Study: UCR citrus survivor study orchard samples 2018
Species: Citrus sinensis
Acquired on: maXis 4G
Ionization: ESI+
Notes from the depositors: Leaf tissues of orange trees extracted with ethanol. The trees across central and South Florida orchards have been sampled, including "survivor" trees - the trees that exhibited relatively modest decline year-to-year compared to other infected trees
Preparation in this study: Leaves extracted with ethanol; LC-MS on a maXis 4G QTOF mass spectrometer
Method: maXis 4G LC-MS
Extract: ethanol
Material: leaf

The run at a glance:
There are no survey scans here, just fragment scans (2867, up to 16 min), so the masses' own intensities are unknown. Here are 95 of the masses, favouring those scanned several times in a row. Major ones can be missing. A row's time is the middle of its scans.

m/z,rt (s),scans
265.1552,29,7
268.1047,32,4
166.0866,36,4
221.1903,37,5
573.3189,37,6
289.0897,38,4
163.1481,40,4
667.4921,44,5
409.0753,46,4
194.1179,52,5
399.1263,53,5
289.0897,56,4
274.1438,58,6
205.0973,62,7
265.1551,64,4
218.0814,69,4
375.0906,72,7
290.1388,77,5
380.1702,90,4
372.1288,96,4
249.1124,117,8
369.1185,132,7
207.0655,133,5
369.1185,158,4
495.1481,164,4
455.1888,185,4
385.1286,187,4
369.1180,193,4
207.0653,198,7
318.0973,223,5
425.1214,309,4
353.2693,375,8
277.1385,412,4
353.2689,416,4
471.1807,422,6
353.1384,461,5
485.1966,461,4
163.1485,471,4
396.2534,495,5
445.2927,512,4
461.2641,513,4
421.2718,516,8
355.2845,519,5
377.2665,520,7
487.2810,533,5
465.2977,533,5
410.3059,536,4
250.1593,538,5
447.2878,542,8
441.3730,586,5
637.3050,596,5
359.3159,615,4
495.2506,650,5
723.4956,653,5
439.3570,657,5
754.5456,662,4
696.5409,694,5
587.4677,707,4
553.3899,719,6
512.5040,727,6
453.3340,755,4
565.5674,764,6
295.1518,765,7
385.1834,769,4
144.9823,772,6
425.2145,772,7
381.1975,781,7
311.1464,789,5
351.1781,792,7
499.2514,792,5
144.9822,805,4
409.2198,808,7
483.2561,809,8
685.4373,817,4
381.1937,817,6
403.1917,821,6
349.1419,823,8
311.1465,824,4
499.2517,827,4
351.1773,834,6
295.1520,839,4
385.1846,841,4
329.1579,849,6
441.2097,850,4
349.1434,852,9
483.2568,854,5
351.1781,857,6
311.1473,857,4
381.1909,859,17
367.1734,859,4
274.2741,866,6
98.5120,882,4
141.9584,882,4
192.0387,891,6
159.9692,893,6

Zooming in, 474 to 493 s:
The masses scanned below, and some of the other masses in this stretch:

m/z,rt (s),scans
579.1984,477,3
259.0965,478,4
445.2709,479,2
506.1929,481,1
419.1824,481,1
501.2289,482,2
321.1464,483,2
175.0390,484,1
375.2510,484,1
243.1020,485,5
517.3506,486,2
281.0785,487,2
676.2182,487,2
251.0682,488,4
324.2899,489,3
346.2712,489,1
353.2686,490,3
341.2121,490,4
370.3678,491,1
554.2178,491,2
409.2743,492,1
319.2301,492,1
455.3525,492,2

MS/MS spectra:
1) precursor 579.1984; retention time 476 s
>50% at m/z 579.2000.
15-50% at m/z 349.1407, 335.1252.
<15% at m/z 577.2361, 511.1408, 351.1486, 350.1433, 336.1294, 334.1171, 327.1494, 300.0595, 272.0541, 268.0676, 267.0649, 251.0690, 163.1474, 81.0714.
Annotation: Ion C33H32NaO8+, likely [M+Na]+ of C33H32O8; structure open.
Peak assignments:
- 579.2000 precursor
- 349.1407 C20H22NaO4+
- 335.1252 C19H20NaO4+
- 334.1171 C19H19NaO4+•
- 267.0649 C16H11O4+
- 163.1474 C12H19+
Chance of each structure for C33H32O8 [M+Na]+:
- C=CC(C)(C)c1c2c(c(OC3c4c(ccc5ccc(=O)oc45)OC(C)(C)C3O)c3ccc(=O)oc13)C=CC(C)(C)O2, p=9%
- C=CC(C)(C)c1c2c(cc3ccc(=O)oc13)C(OC1c3c(ccc4ccc(=O)oc34)OC(C)(C)C1O)=CC(C)(C)O2, p=3%
- not listed, p=88%

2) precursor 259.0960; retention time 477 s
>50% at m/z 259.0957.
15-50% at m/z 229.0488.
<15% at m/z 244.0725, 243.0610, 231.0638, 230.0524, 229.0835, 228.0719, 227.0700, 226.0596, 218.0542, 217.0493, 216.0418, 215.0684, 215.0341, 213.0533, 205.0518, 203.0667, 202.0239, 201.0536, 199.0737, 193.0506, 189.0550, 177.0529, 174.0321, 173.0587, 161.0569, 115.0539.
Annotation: Ion C15H15O4+, likely [M+H]+ of C15H14O4; structure open. Likely class: Coumarins and derivatives.
Peak assignments:
- 259.0957 precursor
- 244.0725 C14H12O4+•
- 229.0488 C13H9O4+ (loss of C2H6)
- 227.0700 C14H11O3+ (loss of CH4O)
- 217.0493 C12H9O4+ (loss of C3H6)
- 215.0341 C12H7O4+ (loss of C3H8)
- 201.0536 C12H9O3+ (loss of C3H6O)
- 189.0550 C11H9O3+ (loss of C4H6O)
- 173.0587 C11H9O2+ (loss of C4H6O2)
- 115.0539 C9H7+
Chance of each structure for C15H14O4 [M+H]+:
- Xanthoxyletin, COc1c2c(cc3oc(=O)ccc13)OC(C)(C)C=C2, p=24%
- 5-Methoxyseselin, COc1cc2c(c3oc(=O)ccc13)C=CC(C)(C)O2, p=7%
- not listed, p=69%

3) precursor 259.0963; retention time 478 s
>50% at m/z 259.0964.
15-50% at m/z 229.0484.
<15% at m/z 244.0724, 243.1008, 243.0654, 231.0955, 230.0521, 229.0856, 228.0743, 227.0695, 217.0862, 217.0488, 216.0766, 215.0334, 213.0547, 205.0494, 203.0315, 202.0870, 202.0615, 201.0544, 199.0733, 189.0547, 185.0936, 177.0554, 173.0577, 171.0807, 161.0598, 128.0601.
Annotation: The ion is C15H15O4+. Likely class: Coumarins and derivatives.
Peak assignments:
- 259.0964 precursor
- 244.0724 C14H12O4+•
- 243.0654 C14H11O4+ (loss of CH4)
- 229.0856 C14H13O3+ (loss of CH2O)
- 229.0484 C13H9O4+ (loss of C2H6)
- 227.0695 C14H11O3+ (loss of CH4O)
- 217.0862 C13H13O3+ (loss of C2H2O)
- 217.0488 C12H9O4+ (loss of C3H6)
- 215.0334 C12H7O4+ (loss of C3H8)
- 213.0547 C13H9O3+ (loss of C2H6O)
- 205.0494 C11H9O4+ (loss of C4H6)
- 201.0544 C12H9O3+ (loss of C3H6O)
- 189.0547 C11H9O3+ (loss of C4H6O)
- 177.0554 C10H9O3+ (loss of C5H6O)
- 171.0807 C12H11O+ (loss of C3H4O3)
- 161.0598 C10H9O2+ (loss of C5H6O2)

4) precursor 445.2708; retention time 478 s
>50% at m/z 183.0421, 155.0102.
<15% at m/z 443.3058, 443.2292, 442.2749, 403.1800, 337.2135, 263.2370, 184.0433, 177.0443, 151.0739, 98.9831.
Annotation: Best ion formula, uncertain: C23H42O6P+. This ion alone may not settle the call.
Peak assignments:
- 337.2135 C16H34O5P+
- 263.2370 C18H31O+
- 183.0421 C5H12O5P+
- 155.0102 C3H8O5P+

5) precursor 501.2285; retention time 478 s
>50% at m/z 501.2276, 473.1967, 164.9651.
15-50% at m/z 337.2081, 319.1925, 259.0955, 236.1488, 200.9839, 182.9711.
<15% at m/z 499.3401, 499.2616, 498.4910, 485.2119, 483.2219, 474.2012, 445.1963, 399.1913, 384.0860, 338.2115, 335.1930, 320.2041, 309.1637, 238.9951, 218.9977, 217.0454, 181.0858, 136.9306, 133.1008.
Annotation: Mass differences fit C2H4 to 473.1967. By mass alone: 133.1008 C10H13+.

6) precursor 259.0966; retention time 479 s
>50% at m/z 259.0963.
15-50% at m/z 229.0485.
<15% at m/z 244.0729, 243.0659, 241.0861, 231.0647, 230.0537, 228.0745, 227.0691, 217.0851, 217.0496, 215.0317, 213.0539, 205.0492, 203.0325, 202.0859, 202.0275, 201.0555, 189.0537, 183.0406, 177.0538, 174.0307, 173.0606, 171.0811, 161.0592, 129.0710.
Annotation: The ion is C15H15O4+.
Peak assignments:
- 259.0963 precursor
- 244.0729 C14H12O4+•
- 243.0659 C14H11O4+ (loss of CH4)
- 241.0861 C15H13O3+ (loss of H2O)
- 231.0647 C13H11O4+ (loss of C2H4)
- 229.0485 C13H9O4+ (loss of C2H6)
- 217.0851 C13H13O3+ (loss of C2H2O)
- 217.0496 C12H9O4+ (loss of C3H6)
- 213.0539 C13H9O3+ (loss of C2H6O)
- 205.0492 C11H9O4+ (loss of C4H6)
- 201.0555 C12H9O3+ (loss of C3H6O)
- 189.0537 C11H9O3+ (loss of C4H6O)
- 177.0538 C10H9O3+ (loss of C5H6O)
- 173.0606 C11H9O2+ (loss of C4H6O2)
- 171.0811 C12H11O+ (loss of C3H4O3)
- 161.0592 C10H9O2+ (loss of C5H6O2)

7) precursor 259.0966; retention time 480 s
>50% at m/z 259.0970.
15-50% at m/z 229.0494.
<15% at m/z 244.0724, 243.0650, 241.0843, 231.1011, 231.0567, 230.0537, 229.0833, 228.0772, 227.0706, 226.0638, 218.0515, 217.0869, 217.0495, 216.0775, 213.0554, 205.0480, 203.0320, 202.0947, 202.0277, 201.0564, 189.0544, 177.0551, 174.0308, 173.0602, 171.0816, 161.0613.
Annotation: The ion is C15H15O4+.
Peak assignments:
- 259.0970 precursor
- 244.0724 C14H12O4+•
- 243.0650 C14H11O4+ (loss of CH4)
- 231.1011 C14H15O3+ (loss of CO)
- 229.0494 C13H9O4+ (loss of C2H6)
- 227.0706 C14H11O3+ (loss of CH4O)
- 217.0495 C12H9O4+ (loss of C3H6)
- 213.0554 C13H9O3+ (loss of C2H6O)
- 189.0544 C11H9O3+ (loss of C4H6O)
- 177.0551 C10H9O3+ (loss of C5H6O)
- 173.0602 C11H9O2+ (loss of C4H6O2)

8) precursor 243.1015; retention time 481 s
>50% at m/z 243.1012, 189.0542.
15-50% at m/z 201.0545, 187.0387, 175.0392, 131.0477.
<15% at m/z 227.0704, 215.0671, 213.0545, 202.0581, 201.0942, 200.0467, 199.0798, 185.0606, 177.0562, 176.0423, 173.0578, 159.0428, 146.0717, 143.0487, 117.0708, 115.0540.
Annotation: The ion is C15H15O3+.
Peak assignments:
- 243.1012 precursor
- 227.0704 C14H11O3+ (loss of CH4)
- 213.0545 C13H9O3+ (loss of C2H6)
- 201.0545 C12H9O3+ (loss of C3H6)
- 189.0542 C11H9O3+ (loss of C4H6)
- 187.0387 C11H7O3+ (loss of C4H8)
- 175.0392 C10H7O3+ (loss of C5H8)
- 143.0487 C10H7O+
- 115.0540 C9H7+

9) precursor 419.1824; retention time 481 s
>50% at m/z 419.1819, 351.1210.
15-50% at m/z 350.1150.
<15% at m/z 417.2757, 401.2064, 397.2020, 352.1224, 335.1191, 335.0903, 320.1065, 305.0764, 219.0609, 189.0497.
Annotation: Formula candidates: C21H27N2O7+, score 0.17.

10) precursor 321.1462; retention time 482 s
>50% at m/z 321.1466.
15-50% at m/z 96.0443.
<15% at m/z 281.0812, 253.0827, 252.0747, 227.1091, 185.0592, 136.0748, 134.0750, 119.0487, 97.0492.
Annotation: Best ion formula, uncertain: C19H22NaO3+. This scan alone may not settle the call.

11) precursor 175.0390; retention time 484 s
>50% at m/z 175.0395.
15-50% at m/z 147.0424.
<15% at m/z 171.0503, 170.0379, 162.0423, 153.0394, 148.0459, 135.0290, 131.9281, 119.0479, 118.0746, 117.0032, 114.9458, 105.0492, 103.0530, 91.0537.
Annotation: The ion is C10H7O3+. This scan alone may not settle the call.

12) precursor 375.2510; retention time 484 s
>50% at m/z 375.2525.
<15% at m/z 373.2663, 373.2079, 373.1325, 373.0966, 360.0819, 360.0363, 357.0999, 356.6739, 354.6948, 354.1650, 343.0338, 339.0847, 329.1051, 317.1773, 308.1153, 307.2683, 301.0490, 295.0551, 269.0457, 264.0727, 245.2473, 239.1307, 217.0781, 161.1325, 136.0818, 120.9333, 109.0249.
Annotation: The ion is C21H36NaO4+. This ion alone may not settle the call.

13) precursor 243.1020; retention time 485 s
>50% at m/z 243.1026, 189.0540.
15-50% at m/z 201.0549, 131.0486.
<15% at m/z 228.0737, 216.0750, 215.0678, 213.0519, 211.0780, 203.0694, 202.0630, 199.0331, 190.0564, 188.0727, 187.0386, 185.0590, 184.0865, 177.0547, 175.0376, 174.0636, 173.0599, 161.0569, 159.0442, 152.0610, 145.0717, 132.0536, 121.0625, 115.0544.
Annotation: The ion is C15H15O3+.
Peak assignments:
- 243.1026 precursor
- 203.0694 C12H11O3+ (loss of C3H4)
- 201.0549 C12H9O3+ (loss of C3H6)
- 189.0540 C11H9O3+ (loss of C4H6)
- 187.0386 C11H7O3+ (loss of C4H8)
- 185.0590 C12H9O2+ (loss of C3H6O)
- 177.0547 C10H9O3+ (loss of C5H6)
- 173.0599 C11H9O2+ (loss of C4H6O)
- 159.0442 C10H7O2+ (loss of C5H8O)
- 131.0486 C9H7O+
- 115.0544 C9H7+

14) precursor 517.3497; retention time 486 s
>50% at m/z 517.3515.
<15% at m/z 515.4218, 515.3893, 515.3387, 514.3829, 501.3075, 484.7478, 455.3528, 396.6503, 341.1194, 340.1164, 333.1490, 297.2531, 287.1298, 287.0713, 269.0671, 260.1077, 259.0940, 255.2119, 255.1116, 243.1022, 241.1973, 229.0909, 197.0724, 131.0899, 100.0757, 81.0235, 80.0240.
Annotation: By mass alone: 100.0757 C5H10NO+, 80.0240 C3H2N3+.

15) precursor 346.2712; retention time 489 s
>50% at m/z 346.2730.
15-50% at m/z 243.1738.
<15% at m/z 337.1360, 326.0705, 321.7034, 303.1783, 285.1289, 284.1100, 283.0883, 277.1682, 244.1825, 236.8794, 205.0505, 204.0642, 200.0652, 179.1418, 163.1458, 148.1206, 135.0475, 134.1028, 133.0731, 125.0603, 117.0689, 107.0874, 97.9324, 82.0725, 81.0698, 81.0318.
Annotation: The ion is C20H37NNaO2+. This ion alone may not settle the call.

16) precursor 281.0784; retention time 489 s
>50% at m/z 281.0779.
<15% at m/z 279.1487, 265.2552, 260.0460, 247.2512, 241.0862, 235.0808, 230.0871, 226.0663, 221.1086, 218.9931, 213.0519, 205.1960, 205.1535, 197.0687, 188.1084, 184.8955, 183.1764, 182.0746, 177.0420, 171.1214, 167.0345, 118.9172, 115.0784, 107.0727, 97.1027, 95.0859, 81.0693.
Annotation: Best ion formula, uncertain: C15H14NaO4+. This scan alone may not settle the call.

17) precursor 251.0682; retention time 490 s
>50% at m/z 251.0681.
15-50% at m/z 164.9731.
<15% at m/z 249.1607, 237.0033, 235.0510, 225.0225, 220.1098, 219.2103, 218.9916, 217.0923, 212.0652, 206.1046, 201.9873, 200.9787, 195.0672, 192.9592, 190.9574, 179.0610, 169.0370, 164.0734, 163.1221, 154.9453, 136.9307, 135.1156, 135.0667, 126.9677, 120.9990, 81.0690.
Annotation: The ion is C14H12NaO3+. This ion alone may not settle the call.

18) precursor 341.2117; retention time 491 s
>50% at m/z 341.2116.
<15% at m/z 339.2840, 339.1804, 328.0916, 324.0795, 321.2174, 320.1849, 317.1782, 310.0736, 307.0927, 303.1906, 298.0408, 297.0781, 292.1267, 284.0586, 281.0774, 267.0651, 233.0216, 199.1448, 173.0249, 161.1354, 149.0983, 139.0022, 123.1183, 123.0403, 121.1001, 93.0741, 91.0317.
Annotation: Best ion formula, uncertain: C22H29O3+. This scan alone may not settle the call.

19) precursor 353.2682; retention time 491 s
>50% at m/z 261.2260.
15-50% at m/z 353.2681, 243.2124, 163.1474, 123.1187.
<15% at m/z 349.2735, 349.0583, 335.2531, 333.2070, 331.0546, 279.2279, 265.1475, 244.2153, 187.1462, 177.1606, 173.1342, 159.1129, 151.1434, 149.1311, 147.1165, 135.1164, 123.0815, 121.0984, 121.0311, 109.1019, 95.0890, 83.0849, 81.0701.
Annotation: The ion is C21H37O4+. Much of the strong signal is not assigned to this ion.

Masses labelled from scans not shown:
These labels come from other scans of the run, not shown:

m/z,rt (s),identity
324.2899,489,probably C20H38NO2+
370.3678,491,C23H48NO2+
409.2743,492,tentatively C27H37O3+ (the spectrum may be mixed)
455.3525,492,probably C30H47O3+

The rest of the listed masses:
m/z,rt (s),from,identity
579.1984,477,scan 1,probably C33H32O8 [M+Na]+
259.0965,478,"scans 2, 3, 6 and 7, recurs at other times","probably C15H14O4 [M+H]+ (perhaps background, or a peak's tail)"
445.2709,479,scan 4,tentatively C23H42O6P+
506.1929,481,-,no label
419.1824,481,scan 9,no label
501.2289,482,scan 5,no label
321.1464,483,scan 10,tentatively C19H22NaO3+
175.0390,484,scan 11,probably C10H7O3+
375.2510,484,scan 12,probably C21H36NaO4+
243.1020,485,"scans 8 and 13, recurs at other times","C15H15O3+ (perhaps background, or a peak's tail)"
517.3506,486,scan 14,no label
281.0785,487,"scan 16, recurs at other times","tentatively C15H14NaO4+ (perhaps background, or a peak's tail)"
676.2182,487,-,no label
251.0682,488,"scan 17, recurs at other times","probably C14H12NaO3+ (perhaps background, or a peak's tail)"
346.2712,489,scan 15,probably C20H37NNaO2+
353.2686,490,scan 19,probably C21H37O4+ (the spectrum may be mixed)
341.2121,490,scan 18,tentatively C22H29O3+
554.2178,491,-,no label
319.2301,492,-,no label